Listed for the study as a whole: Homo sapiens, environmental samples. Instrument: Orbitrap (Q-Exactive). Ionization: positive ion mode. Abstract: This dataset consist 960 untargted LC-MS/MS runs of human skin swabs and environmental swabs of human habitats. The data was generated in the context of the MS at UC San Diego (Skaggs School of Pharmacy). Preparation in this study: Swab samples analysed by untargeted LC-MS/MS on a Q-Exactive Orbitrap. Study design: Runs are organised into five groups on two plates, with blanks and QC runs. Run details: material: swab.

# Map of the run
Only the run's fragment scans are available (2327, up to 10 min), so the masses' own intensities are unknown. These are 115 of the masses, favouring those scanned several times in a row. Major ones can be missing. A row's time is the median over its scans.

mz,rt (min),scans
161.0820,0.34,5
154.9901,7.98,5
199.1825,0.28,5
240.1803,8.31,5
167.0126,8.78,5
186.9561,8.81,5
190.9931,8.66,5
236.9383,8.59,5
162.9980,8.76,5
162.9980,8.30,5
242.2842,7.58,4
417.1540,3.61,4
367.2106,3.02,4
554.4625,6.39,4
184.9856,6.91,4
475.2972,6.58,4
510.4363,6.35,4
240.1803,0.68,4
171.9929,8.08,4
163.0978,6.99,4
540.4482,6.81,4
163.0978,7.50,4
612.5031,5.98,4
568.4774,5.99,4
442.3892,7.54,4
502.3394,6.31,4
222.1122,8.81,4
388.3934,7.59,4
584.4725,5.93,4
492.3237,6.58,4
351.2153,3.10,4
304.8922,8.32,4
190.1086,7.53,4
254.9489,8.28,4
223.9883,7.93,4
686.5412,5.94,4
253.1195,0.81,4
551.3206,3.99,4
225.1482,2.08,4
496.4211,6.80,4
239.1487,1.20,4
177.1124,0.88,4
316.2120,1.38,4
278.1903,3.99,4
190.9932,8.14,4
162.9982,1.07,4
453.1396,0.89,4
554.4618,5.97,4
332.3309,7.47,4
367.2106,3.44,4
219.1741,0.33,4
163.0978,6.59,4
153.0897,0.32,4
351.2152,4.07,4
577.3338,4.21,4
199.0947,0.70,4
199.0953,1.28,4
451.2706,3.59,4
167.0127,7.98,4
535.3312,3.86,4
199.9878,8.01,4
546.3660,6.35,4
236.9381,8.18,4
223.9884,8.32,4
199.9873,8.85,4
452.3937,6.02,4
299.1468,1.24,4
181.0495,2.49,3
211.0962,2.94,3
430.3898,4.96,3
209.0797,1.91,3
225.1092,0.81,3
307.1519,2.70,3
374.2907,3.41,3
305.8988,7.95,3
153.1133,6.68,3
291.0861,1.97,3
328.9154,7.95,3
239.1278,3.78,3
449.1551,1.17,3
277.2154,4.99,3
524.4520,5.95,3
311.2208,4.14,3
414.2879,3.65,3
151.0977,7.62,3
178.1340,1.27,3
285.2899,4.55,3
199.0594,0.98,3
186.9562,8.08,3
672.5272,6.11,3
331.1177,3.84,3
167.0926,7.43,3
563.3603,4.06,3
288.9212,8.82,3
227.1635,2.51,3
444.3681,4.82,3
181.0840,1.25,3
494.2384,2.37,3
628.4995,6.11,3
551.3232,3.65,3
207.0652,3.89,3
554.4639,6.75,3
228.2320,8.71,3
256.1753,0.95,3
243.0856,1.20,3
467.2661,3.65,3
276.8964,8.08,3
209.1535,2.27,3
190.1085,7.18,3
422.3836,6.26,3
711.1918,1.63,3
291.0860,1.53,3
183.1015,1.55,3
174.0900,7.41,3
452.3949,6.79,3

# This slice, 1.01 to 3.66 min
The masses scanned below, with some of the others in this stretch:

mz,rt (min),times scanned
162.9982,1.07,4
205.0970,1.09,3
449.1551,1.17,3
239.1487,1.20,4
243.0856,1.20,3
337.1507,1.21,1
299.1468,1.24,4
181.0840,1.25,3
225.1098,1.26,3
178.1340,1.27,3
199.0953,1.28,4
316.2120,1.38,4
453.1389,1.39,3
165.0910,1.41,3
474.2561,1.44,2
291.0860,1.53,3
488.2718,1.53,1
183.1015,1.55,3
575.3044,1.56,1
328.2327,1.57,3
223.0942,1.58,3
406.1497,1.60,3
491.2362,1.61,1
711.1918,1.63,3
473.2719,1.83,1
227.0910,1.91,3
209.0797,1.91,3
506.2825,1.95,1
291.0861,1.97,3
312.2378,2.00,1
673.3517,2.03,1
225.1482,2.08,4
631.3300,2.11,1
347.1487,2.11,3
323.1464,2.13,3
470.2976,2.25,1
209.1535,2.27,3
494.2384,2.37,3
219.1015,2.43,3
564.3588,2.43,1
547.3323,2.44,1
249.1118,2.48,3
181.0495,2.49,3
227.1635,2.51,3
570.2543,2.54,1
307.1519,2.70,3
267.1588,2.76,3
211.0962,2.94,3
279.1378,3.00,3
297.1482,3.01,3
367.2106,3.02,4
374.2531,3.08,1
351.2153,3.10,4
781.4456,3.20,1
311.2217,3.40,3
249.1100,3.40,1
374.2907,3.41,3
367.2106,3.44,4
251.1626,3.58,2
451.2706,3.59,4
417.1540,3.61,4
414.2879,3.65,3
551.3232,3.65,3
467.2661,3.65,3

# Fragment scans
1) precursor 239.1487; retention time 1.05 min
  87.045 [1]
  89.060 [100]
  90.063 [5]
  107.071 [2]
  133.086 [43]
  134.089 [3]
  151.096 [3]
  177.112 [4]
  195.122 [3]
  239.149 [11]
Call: The ion is C10H23O6+. Estimated probability 1.00. Class: Organooxygen compounds. May be an in-source fragment.
Fragment ions:
- 89.060 C4H9O2+
- 133.086 C6H13O3+
- 177.112 C8H17O4+ (C2H6O2 lost)
- 239.149 precursor

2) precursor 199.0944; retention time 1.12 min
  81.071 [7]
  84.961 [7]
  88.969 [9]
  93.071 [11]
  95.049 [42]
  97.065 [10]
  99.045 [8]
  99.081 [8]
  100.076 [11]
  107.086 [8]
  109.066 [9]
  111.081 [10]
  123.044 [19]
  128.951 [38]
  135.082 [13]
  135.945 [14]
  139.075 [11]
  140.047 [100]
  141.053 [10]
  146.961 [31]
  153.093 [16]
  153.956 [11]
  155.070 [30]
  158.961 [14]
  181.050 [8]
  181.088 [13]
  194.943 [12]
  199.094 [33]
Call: The ion is C8H16NaO4+. Another ion of the same compound would help confirm this. Much of the strong signal is not assigned to this ion.

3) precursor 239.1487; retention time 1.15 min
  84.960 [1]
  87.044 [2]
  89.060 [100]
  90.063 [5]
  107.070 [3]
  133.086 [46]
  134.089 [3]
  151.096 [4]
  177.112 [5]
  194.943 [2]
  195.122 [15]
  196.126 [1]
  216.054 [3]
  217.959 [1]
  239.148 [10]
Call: The ion is C10H23O6+. Estimated probability 1.00. Class: Organooxygen compounds. May be an in-source fragment.
Fragment ions:
- 89.060 C4H9O2+
- 133.086 C6H13O3+
- 151.096 C6H15O4+ (C4H8O2 lost)
- 177.112 C8H17O4+ (C2H6O2 lost)
- 195.122 C8H19O5+ (C2H4O lost)
- 239.148 precursor

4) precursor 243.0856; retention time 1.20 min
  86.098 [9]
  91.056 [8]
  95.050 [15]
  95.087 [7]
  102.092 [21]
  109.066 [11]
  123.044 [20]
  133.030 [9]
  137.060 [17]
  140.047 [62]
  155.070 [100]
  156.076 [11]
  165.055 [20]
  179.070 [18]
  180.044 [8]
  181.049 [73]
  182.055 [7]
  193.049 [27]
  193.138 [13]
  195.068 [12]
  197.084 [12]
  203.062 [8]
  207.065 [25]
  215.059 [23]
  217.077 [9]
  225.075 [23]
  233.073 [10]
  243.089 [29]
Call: Ion C11H15O6+, likely [M+H]+ of C11H14O6; structure open. Estimated probability 0.96. Class: Organooxygen compounds.
Candidates for C11H14O6 [M+H]+, with the chance of each:
- 2,3-dihydroxy-1-(4-hydroxy-3,5-dimethoxyphenyl)propan-1-one, COc1cc(C(=O)C(O)CO)cc(OC)c1O, p=0.48
- methyl 2-hydroxy-2-(4-hydroxy-3,5-dimethoxyphenyl)acetate, COC(=O)C(O)c1cc(OC)c(O)c(OC)c1, p=0.04
- something else, p=0.48
Fragment ions:
- 95.050 C6H7O+
- 123.044 C7H7O2+
- 137.060 C8H9O2+
- 140.047 C7H8O3+•
- 155.070 C8H11O3+ (C3H4O3 lost)
- 165.055 C9H9O3+ (C2H6O3 lost)
- 179.070 C10H11O3+ (CH2O2 + H2O lost)
- 181.049 C9H9O4+ (C2H6O2 lost)
- 193.049 C10H9O4+
- 207.065 C11H11O4+ (2 H2O lost)
- 225.075 C11H13O5+ (H2O lost)
- 243.089 precursor

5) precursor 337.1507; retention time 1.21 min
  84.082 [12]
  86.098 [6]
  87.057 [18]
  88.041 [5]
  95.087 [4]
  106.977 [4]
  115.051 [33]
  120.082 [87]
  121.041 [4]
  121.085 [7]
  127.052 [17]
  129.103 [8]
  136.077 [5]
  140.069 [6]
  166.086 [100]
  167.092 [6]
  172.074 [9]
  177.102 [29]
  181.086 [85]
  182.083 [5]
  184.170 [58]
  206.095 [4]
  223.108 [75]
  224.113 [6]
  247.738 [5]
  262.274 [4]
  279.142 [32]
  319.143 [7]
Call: Ion C15H21N4O5+, likely [M+H]+ of C15H20N4O5; structure open. Estimated probability 0.94. Class: Polypeptides.
Candidates for C15H20N4O5 [M+H]+, with the chance of each:
- NCC(=O)NCC(=O)NCC(=O)NC(Cc1ccccc1)C(=O)O (in silico), p=0.20
- something else, p=0.80
Fragment ions:
- 115.051 C4H7N2O2+
- 129.103 C6H13N2O+
- 166.086 C9H12NO2+
- 177.102 C10H13N2O+
- 181.086 C10H13O3+
- 223.108 C11H15N2O3+

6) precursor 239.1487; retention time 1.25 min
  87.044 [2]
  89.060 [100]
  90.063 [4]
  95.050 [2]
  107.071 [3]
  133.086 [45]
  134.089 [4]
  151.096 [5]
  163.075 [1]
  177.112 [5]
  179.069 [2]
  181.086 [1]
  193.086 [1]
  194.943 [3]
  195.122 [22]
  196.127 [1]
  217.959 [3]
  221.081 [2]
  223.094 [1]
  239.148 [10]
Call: The ion is C10H23O6+. Estimated probability 1.00. Class: Organooxygen compounds. May be an in-source fragment.
Fragment ions:
- 89.060 C4H9O2+
- 133.086 C6H13O3+
- 151.096 C6H15O4+ (C4H8O2 lost)
- 177.112 C8H17O4+ (C2H6O2 lost)
- 195.122 C8H19O5+ (C2H4O lost)
- 239.148 precursor

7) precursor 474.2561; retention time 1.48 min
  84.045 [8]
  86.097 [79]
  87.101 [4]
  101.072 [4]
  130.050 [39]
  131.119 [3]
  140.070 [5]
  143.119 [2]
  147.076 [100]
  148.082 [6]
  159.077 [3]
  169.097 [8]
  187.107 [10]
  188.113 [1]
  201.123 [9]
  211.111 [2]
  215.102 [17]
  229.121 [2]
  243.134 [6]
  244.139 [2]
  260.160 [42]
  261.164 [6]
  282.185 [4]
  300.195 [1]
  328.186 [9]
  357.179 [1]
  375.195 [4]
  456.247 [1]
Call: Ion C20H36N5O8+, likely [M+H]+ of C20H35N5O8; structure open. Estimated probability 0.99.
Fragment ions:
- 84.045 C4H6NO+
- 86.097 C5H12N+
- 130.050 C5H8NO3+
- 140.070 C7H10NO2+
- 147.076 C5H11N2O3+
- 169.097 C8H13N2O2+
- 187.107 C8H15N2O3+
- 201.123 C9H17N2O3+
- 215.102 C9H15N2O4+
- 243.134 C11H19N2O4+
- 260.160 C11H22N3O4+
- 328.186 C15H26N3O5+

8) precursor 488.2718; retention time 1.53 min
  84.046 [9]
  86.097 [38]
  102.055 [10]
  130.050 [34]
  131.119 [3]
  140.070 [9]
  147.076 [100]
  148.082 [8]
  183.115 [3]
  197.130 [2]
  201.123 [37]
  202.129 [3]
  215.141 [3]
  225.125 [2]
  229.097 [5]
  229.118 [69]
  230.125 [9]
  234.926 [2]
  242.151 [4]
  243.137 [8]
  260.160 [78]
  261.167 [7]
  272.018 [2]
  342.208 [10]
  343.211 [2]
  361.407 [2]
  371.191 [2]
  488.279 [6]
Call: Ion C21H38N5O8+, likely [M+H]+ of C21H37N5O8; structure open. Estimated probability 0.98. Class: Polypeptides.
Fragment ions:
- 86.097 C5H12N+
- 102.055 C4H8NO2+
- 130.050 C5H8NO3+
- 140.070 C7H10NO2+
- 147.076 C5H11N2O3+
- 201.123 C9H17N2O3+
- 229.097 C13H13N2O2+
- 229.118 C10H17N2O4+
- 230.125 C8H16N5O3+
- 260.160 C11H22N3O4+

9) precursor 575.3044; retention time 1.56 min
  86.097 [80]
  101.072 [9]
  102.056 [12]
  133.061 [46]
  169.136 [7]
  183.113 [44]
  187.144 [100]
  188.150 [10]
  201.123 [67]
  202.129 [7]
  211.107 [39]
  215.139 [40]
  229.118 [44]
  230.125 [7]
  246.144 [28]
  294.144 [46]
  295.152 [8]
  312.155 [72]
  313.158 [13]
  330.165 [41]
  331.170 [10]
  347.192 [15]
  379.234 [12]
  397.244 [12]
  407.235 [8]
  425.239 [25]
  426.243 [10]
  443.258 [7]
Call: Ion formula probably C24H43N6O10+. Estimated probability 0.62.
Fragment ions:
- 86.097 C5H12N+
- 133.061 C4H9N2O3+
- 183.113 C9H15N2O2+
- 187.144 C9H19N2O2+
- 188.150 C7H18N5O+
- 201.123 C9H17N2O3+
- 211.107 C10H15N2O3+
- 215.139 C10H19N2O3+
- 229.118 C10H17N2O4+
- 230.125 C8H16N5O3+
- 246.144 C10H20N3O4+
- 294.144 C14H20N3O4+
- 295.152 C12H19N6O3+
- 312.155 C14H22N3O5+
- 330.165 C14H24N3O6+
- 347.192 C14H27N4O6+

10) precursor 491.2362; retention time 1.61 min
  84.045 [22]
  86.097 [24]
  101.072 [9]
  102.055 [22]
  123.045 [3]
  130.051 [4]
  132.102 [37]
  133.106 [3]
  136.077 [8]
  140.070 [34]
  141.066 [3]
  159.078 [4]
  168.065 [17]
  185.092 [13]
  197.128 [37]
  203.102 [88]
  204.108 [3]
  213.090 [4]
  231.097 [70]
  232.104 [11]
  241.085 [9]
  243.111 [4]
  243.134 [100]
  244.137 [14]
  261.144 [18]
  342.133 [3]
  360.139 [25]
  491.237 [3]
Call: Ion C20H35N4O10+, likely [M+H]+ of C20H34N4O10; structure open. Estimated probability 0.98. Class: Polypeptides.
Candidates for C20H34N4O10 [M+H]+, with the chance of each:
- CC(C)CC(NC(=O)C(CCC(=O)O)NC(=O)C(CCC(=O)O)NC(=O)C(N)C(C)O)C(=O)O (in silico), p=0.09
- CCC(C)C(NC(=O)C(CCC(=O)O)NC(=O)C(CCC(=O)O)NC(=O)C(N)C(C)O)C(=O)O (in silico), p=0.03
- something else, p=0.88
Fragment ions:
- 84.045 C4H6NO+
- 86.097 C5H12N+
- 102.055 C4H8NO2+
- 132.102 C6H14NO2+
- 140.070 C7H10NO2+
- 168.065 C8H10NO3+
- 185.092 C8H13N2O3+
- 197.128 C10H17N2O2+
- 203.102 C8H15N2O4+
- 231.097 C9H15N2O5+
- 241.085 C15H13O3+
- 243.134 C11H19N2O4+
- 261.144 C11H21N2O5+
- 491.237 precursor

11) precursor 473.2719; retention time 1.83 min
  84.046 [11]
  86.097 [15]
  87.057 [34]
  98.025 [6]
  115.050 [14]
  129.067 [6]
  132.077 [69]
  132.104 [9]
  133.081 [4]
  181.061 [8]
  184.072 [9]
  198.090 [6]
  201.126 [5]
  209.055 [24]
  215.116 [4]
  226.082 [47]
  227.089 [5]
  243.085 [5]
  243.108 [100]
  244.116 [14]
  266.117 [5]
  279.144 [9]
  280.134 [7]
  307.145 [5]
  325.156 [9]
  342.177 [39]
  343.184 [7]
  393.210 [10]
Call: Ion C20H37N6O7+, likely [M+H]+ of C20H36N6O7; structure open. Estimated probability 0.99.
Fragment ions:
- 86.097 C5H12N+
- 115.050 C4H7N2O2+
- 132.077 C4H10N3O2+
- 181.061 C8H9N2O3+
- 184.072 C7H10N3O3+
- 209.055 C9H9N2O4+
- 226.082 C9H12N3O4+
- 227.089 C7H11N6O3+
- 243.085 C7H11N6O4+
- 243.108 C9H15N4O4+
- 244.116 C9H16N4O4+•
- 266.117 C17H16NO2+
- 342.177 C14H24N5O5+
- 393.210 C14H29N6O7+ (C6H8 lost)

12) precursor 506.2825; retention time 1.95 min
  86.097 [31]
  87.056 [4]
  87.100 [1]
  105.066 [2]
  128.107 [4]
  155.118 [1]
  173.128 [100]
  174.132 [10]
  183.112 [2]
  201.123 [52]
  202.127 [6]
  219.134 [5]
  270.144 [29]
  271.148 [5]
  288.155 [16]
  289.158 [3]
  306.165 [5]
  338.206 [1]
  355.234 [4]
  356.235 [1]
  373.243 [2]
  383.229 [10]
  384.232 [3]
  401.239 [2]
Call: Ion C21H40N5O9+, likely [M+H]+ of C21H39N5O9; structure open. Estimated probability 0.97.
Fragment ions:
- 86.097 C5H12N+
- 87.056 C3H7N2O+
- 173.128 C8H17N2O2+
- 201.123 C9H17N2O3+
- 219.134 C9H19N2O4+
- 270.144 C12H20N3O4+
- 288.155 C12H22N3O5+
- 306.165 C12H24N3O6+

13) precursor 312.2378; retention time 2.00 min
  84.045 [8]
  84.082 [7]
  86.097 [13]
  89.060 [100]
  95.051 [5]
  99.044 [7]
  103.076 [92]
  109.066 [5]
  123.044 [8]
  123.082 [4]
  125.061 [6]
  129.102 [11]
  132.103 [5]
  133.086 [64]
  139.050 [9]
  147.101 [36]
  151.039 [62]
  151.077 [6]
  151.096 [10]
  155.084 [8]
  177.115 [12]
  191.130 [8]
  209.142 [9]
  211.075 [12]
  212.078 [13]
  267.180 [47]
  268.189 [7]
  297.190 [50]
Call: Ion C14H34NO6+, likely [M+NH4]+ of C14H30O6; structure open. Estimated probability 0.93.
Fragment ions:
- 89.060 C4H9O2+
- 99.044 C5H7O2+
- 103.076 C5H11O2+
- 123.044 C7H7O2+
- 133.086 C6H13O3+
- 147.101 C7H15O3+
- 151.096 C6H15O4+
- 267.180 C12H27O6+ (C2H7N lost)

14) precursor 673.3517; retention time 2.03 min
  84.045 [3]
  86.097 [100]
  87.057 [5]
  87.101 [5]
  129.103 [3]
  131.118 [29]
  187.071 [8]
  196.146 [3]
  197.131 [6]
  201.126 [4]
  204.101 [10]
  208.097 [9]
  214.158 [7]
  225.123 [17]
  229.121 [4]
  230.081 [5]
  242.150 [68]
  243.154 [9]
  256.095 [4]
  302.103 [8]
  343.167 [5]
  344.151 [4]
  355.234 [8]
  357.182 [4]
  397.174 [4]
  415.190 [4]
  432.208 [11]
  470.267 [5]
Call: Fragments with one fitting formula: 131.118 C6H15N2O+, 86.097 C5H12N+. Formula: undetermined. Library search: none.

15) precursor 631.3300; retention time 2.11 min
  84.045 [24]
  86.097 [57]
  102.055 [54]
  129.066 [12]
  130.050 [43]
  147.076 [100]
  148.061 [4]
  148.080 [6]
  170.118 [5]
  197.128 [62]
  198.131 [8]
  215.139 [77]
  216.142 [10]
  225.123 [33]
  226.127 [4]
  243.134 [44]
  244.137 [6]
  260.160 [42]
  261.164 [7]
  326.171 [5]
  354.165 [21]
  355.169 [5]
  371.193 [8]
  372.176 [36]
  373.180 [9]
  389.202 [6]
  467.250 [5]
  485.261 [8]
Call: Fragments with one fitting formula: 147.076 C5H11N2O3+, 130.050 C5H8NO3+, 129.066 C5H9N2O2+, 102.055 C4H8NO2+, 86.097 C5H12N+, 84.045 C4H6NO+. Tentative formulas, best first: C27H47N6O11+, score 0.15. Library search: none.

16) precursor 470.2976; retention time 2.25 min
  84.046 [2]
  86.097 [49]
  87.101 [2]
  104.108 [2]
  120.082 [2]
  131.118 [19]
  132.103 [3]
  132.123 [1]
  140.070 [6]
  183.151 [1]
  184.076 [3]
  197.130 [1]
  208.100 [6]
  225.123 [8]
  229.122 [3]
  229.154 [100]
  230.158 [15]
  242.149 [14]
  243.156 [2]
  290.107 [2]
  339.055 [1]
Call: [M+H]+ of C22H39N5O6; a weak lead is CCC(C)C(NC(=O)C1CCCN1C(=O)C(CCC(N)=O)NC(=O)C(N)CC(C)C)C(=O)O or something close to it. Estimated probability 0.52.
Fragment ions:
- 86.097 C5H12N+
- 131.118 C6H15N2O+
- 140.070 C7H10NO2+
- 225.123 C11H17N2O3+
- 229.154 C11H21N2O3+
- 242.149 C11H20N3O3+

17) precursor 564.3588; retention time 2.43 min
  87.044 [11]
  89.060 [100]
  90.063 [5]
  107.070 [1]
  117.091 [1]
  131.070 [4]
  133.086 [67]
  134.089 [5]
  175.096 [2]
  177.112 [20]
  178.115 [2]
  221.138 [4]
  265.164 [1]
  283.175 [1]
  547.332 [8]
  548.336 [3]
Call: [M+NH4]+, C24H50O13, C(COCCOCCO)OCCOCCOCCOCCOCCOCCOCCOCCOCCO, dodecaethylene glycol [level 2]. Class: Organic oxygen compounds > Organooxygen compounds.
Fragment ions:
- 87.044 C4H7O2+
- 89.060 C4H9O2+ (*CCOCCO)
- 117.091 C6H13O2+
- 131.070 C6H11O3+
- 133.086 C6H13O3+ (*CCOCCOCCO)
- 175.096 C8H15O4+
- 177.112 C8H17O4+ (*CCOCCOCCOCCO)
- 221.138 C10H21O5+ (*CCOCCOCCOCCOCCO)
- 265.164 C12H25O6+ (*CCOCCOCCOCCOCCOCCO)
- 547.332 C24H51O13+ (NH3 lost)

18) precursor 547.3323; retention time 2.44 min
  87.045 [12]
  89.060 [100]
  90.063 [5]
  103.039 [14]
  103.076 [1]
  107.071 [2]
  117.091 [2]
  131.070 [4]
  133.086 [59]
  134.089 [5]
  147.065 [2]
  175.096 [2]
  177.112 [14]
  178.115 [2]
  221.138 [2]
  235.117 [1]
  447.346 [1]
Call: Elutes with scan 17, and together they fit one molecule, C24H50O13, as [M+NH4]+ there and [M+H]+ here. So this ion is probably C24H51O13+.
Fragment ions:
- 87.045 C4H7O2+
- 89.060 C4H9O2+
- 103.039 C4H7O3+
- 131.070 C6H11O3+
- 133.086 C6H13O3+
- 177.112 C8H17O4+

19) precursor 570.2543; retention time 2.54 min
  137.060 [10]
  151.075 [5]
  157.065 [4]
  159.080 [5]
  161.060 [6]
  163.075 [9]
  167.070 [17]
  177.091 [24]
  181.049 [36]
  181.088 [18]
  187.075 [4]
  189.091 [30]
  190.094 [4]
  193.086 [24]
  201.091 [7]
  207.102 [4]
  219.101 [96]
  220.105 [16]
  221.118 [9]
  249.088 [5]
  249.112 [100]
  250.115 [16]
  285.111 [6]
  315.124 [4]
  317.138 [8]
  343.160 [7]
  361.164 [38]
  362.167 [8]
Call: Ion C27H40NO12+, likely [M+NH4]+ of C27H36O12; structure open. Estimated probability 0.99.
Fragment ions:
- 137.060 C8H9O2+
- 151.075 C9H11O2+
- 157.065 C11H9O+
- 159.080 C11H11O+
- 161.060 C10H9O2+
- 163.075 C10H11O2+
- 167.070 C9H11O3+
- 177.091 C11H13O2+
- 181.049 C9H9O4+
- 181.088 C13H11N+•
- 189.091 C12H13O2+
- 193.086 C11H13O3+
- 201.091 C13H13O2+
- 207.102 C12H15O3+
- 219.101 C13H15O3+
- 221.118 C13H17O3+
- 249.112 C14H17O4+
- 285.111 C17H17O4+
- 315.124 C18H19O5+
- 317.138 C18H21O5+
- 343.160 C13H27O10+
- 361.164 C20H25O6+

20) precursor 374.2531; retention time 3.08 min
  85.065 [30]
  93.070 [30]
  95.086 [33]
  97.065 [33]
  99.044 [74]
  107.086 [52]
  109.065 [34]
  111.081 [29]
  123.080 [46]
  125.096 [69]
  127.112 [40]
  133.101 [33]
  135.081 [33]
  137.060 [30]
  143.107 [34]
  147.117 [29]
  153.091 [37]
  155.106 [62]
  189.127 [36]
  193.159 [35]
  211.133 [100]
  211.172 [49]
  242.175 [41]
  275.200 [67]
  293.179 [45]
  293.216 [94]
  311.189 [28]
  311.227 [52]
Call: The ion is C19H36NO6+. Estimated probability 0.93.
Fragment ions:
- 85.065 C5H9O+
- 93.070 C7H9+
- 95.086 C7H11+
- 97.065 C6H9O+
- 99.044 C5H7O2+
- 107.086 C8H11+
- 109.065 C7H9O+
- 111.081 C7H11O+
- 123.080 C8H11O+
- 125.096 C8H13O+
- 127.112 C8H15O+
- 133.101 C10H13+
- 135.081 C9H11O+
- 137.060 C8H9O2+
- 143.107 C8H15O2+
- 147.117 C11H15+
- 153.091 C9H13O2+
- 155.106 C9H15O2+
- 189.127 C13H17O+
- 193.159 C13H21O+
- 211.133 C12H19O3+
- 242.175 C13H24NO3+
- 275.200 C18H27O2+

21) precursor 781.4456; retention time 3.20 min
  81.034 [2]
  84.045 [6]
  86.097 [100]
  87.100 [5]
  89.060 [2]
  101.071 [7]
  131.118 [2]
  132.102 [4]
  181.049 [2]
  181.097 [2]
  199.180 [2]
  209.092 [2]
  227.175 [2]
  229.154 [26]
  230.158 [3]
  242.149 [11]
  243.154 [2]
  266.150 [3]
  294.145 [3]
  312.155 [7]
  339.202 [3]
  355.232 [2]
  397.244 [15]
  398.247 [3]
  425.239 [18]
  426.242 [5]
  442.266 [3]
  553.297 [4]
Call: Fragments with one fitting formula: 101.071 C4H9N2O+, 86.097 C5H12N+, 84.045 C4H6NO+. Formula: undetermined. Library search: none.

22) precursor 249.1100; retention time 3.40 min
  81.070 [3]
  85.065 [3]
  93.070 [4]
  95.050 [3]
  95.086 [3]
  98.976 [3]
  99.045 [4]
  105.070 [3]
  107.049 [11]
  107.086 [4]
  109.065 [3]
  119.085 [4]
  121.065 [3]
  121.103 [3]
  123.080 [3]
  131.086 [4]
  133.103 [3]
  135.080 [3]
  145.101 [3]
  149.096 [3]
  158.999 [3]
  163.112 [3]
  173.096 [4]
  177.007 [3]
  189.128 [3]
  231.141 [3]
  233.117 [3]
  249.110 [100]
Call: The ion is C12H18NaO4+. Another ion of the same compound would help confirm this. Estimated probability 0.92.
Fragment ions:
- 81.070 C6H9+
- 85.065 C5H9O+
- 93.070 C7H9+
- 95.050 C6H7O+
- 95.086 C7H11+
- 99.045 C5H7O2+
- 105.070 C8H9+
- 107.049 C7H7O+
- 107.086 C8H11+
- 109.065 C7H9O+
- 119.085 C9H11+
- 121.065 C8H9O+
- 123.080 C8H11O+
- 131.086 C10H11+
- 135.080 C9H11O+
- 145.101 C11H13+
- 149.096 C10H13O+
- 163.112 C11H15O+ (CH3NaO3 lost)
- 173.096 C12H13O+
- 249.110 precursor

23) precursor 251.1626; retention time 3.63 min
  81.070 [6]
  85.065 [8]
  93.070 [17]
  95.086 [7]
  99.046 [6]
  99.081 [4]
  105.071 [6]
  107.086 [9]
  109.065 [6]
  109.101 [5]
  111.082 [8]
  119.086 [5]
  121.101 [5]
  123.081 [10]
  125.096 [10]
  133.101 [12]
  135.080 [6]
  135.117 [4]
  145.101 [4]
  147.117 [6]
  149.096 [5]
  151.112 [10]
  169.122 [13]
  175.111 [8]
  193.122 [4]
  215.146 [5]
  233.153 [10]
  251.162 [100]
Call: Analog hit: 5-hydroxyculmorin | CC1(C)C(O)CCC2(C)C3C(O)CC2(C)C(O)C31 | [M+H-H2O]+ | delta +13.9793 | +O -H2. 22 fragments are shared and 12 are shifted. Ion formula C15H23O3+. The formula is firmer than the structure.
Fragment ions:
- 81.070 C6H9+
- 85.065 C5H9O+
- 93.070 C7H9+
- 95.086 C7H11+
- 99.081 C6H11O+
- 107.086 C8H11+
- 109.065 C7H9O+
- 109.101 C8H13+
- 119.086 C9H11+
- 121.101 C9H13+
- 123.081 C8H11O+
- 125.096 C8H13O+
- 133.101 C10H13+
- 135.080 C9H11O+
- 135.117 C10H15+
- 145.101 C11H13+
- 147.117 C11H15+
- 149.096 C10H13O+
- 151.112 C10H15O+
- 175.111 C12H15O+ (C3H8O2 lost)
- 233.153 C15H21O2+ (H2O lost)
- 251.162 precursor

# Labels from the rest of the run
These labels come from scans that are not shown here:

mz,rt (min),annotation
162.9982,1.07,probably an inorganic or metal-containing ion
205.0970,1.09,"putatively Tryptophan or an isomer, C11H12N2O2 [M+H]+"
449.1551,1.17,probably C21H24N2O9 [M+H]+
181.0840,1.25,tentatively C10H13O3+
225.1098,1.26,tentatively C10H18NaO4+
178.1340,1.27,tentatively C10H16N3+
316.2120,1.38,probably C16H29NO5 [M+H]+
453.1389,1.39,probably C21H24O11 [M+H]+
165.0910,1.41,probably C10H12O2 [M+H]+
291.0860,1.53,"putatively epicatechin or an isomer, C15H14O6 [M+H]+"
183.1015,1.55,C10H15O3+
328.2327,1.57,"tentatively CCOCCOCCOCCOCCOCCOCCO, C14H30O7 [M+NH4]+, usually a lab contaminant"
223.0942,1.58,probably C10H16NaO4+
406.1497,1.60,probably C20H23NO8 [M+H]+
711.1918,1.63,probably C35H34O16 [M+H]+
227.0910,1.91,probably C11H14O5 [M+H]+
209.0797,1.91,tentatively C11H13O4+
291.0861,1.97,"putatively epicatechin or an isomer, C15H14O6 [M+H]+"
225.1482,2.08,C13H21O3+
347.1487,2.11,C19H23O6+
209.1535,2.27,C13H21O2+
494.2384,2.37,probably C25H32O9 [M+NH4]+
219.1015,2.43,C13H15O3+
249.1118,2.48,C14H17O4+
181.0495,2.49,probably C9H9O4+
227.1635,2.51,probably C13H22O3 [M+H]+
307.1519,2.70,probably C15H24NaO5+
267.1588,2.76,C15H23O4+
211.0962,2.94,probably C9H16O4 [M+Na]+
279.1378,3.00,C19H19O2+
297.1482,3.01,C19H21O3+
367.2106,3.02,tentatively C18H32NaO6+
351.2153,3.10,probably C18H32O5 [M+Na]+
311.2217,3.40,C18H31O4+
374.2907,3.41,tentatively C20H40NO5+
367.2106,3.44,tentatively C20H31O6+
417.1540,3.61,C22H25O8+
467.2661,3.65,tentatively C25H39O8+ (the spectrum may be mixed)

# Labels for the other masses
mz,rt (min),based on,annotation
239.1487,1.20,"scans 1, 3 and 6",C10H23O6+
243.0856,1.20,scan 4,probably C11H14O6 [M+H]+
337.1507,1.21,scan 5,probably C15H20N4O5 [M+H]+
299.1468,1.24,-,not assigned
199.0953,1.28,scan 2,probably C8H16NaO4+ (the spectrum may be mixed)
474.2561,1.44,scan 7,probably C20H35N5O8 [M+H]+
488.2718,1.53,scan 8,probably C21H37N5O8 [M+H]+
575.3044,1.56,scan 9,tentatively C24H43N6O10+
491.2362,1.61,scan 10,probably C20H34N4O10 [M+H]+
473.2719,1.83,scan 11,probably C20H36N6O7 [M+H]+
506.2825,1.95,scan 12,probably C21H39N5O9 [M+H]+
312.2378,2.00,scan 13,probably C14H30O6 [M+NH4]+
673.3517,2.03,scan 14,not assigned
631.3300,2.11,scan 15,not assigned
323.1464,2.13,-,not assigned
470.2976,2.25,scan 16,"tentatively CCC(C)C(NC(=O)C1CCCN1C(=O)C(CCC(N)=O)NC(=O)C(N)CC(C)C)C(=O)O or an isomer, C22H39N5O6 [M+H]+"
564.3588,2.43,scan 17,"putatively dodecaethylene glycol, C24H50O13 [M+NH4]+, usually a lab contaminant"
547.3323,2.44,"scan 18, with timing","probably [M+H]+ of the molecule that gives 564.3588 (putatively dodecaethylene glycol), usually a lab contaminant"
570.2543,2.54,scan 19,probably C27H36O12 [M+NH4]+
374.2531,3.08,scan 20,C19H36NO6+
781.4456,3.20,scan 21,not assigned
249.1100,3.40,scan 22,probably C12H18NaO4+
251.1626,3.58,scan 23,C15H23O3+
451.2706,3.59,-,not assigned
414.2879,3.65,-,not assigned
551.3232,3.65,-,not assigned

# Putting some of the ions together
- At 2.43 min, 2 masses probably come from one molecule, putatively dodecaethylene glycol (C24H50O13), usually a lab contaminant: 564.3588 [M+NH4]+ and 547.3323 [M+H]+.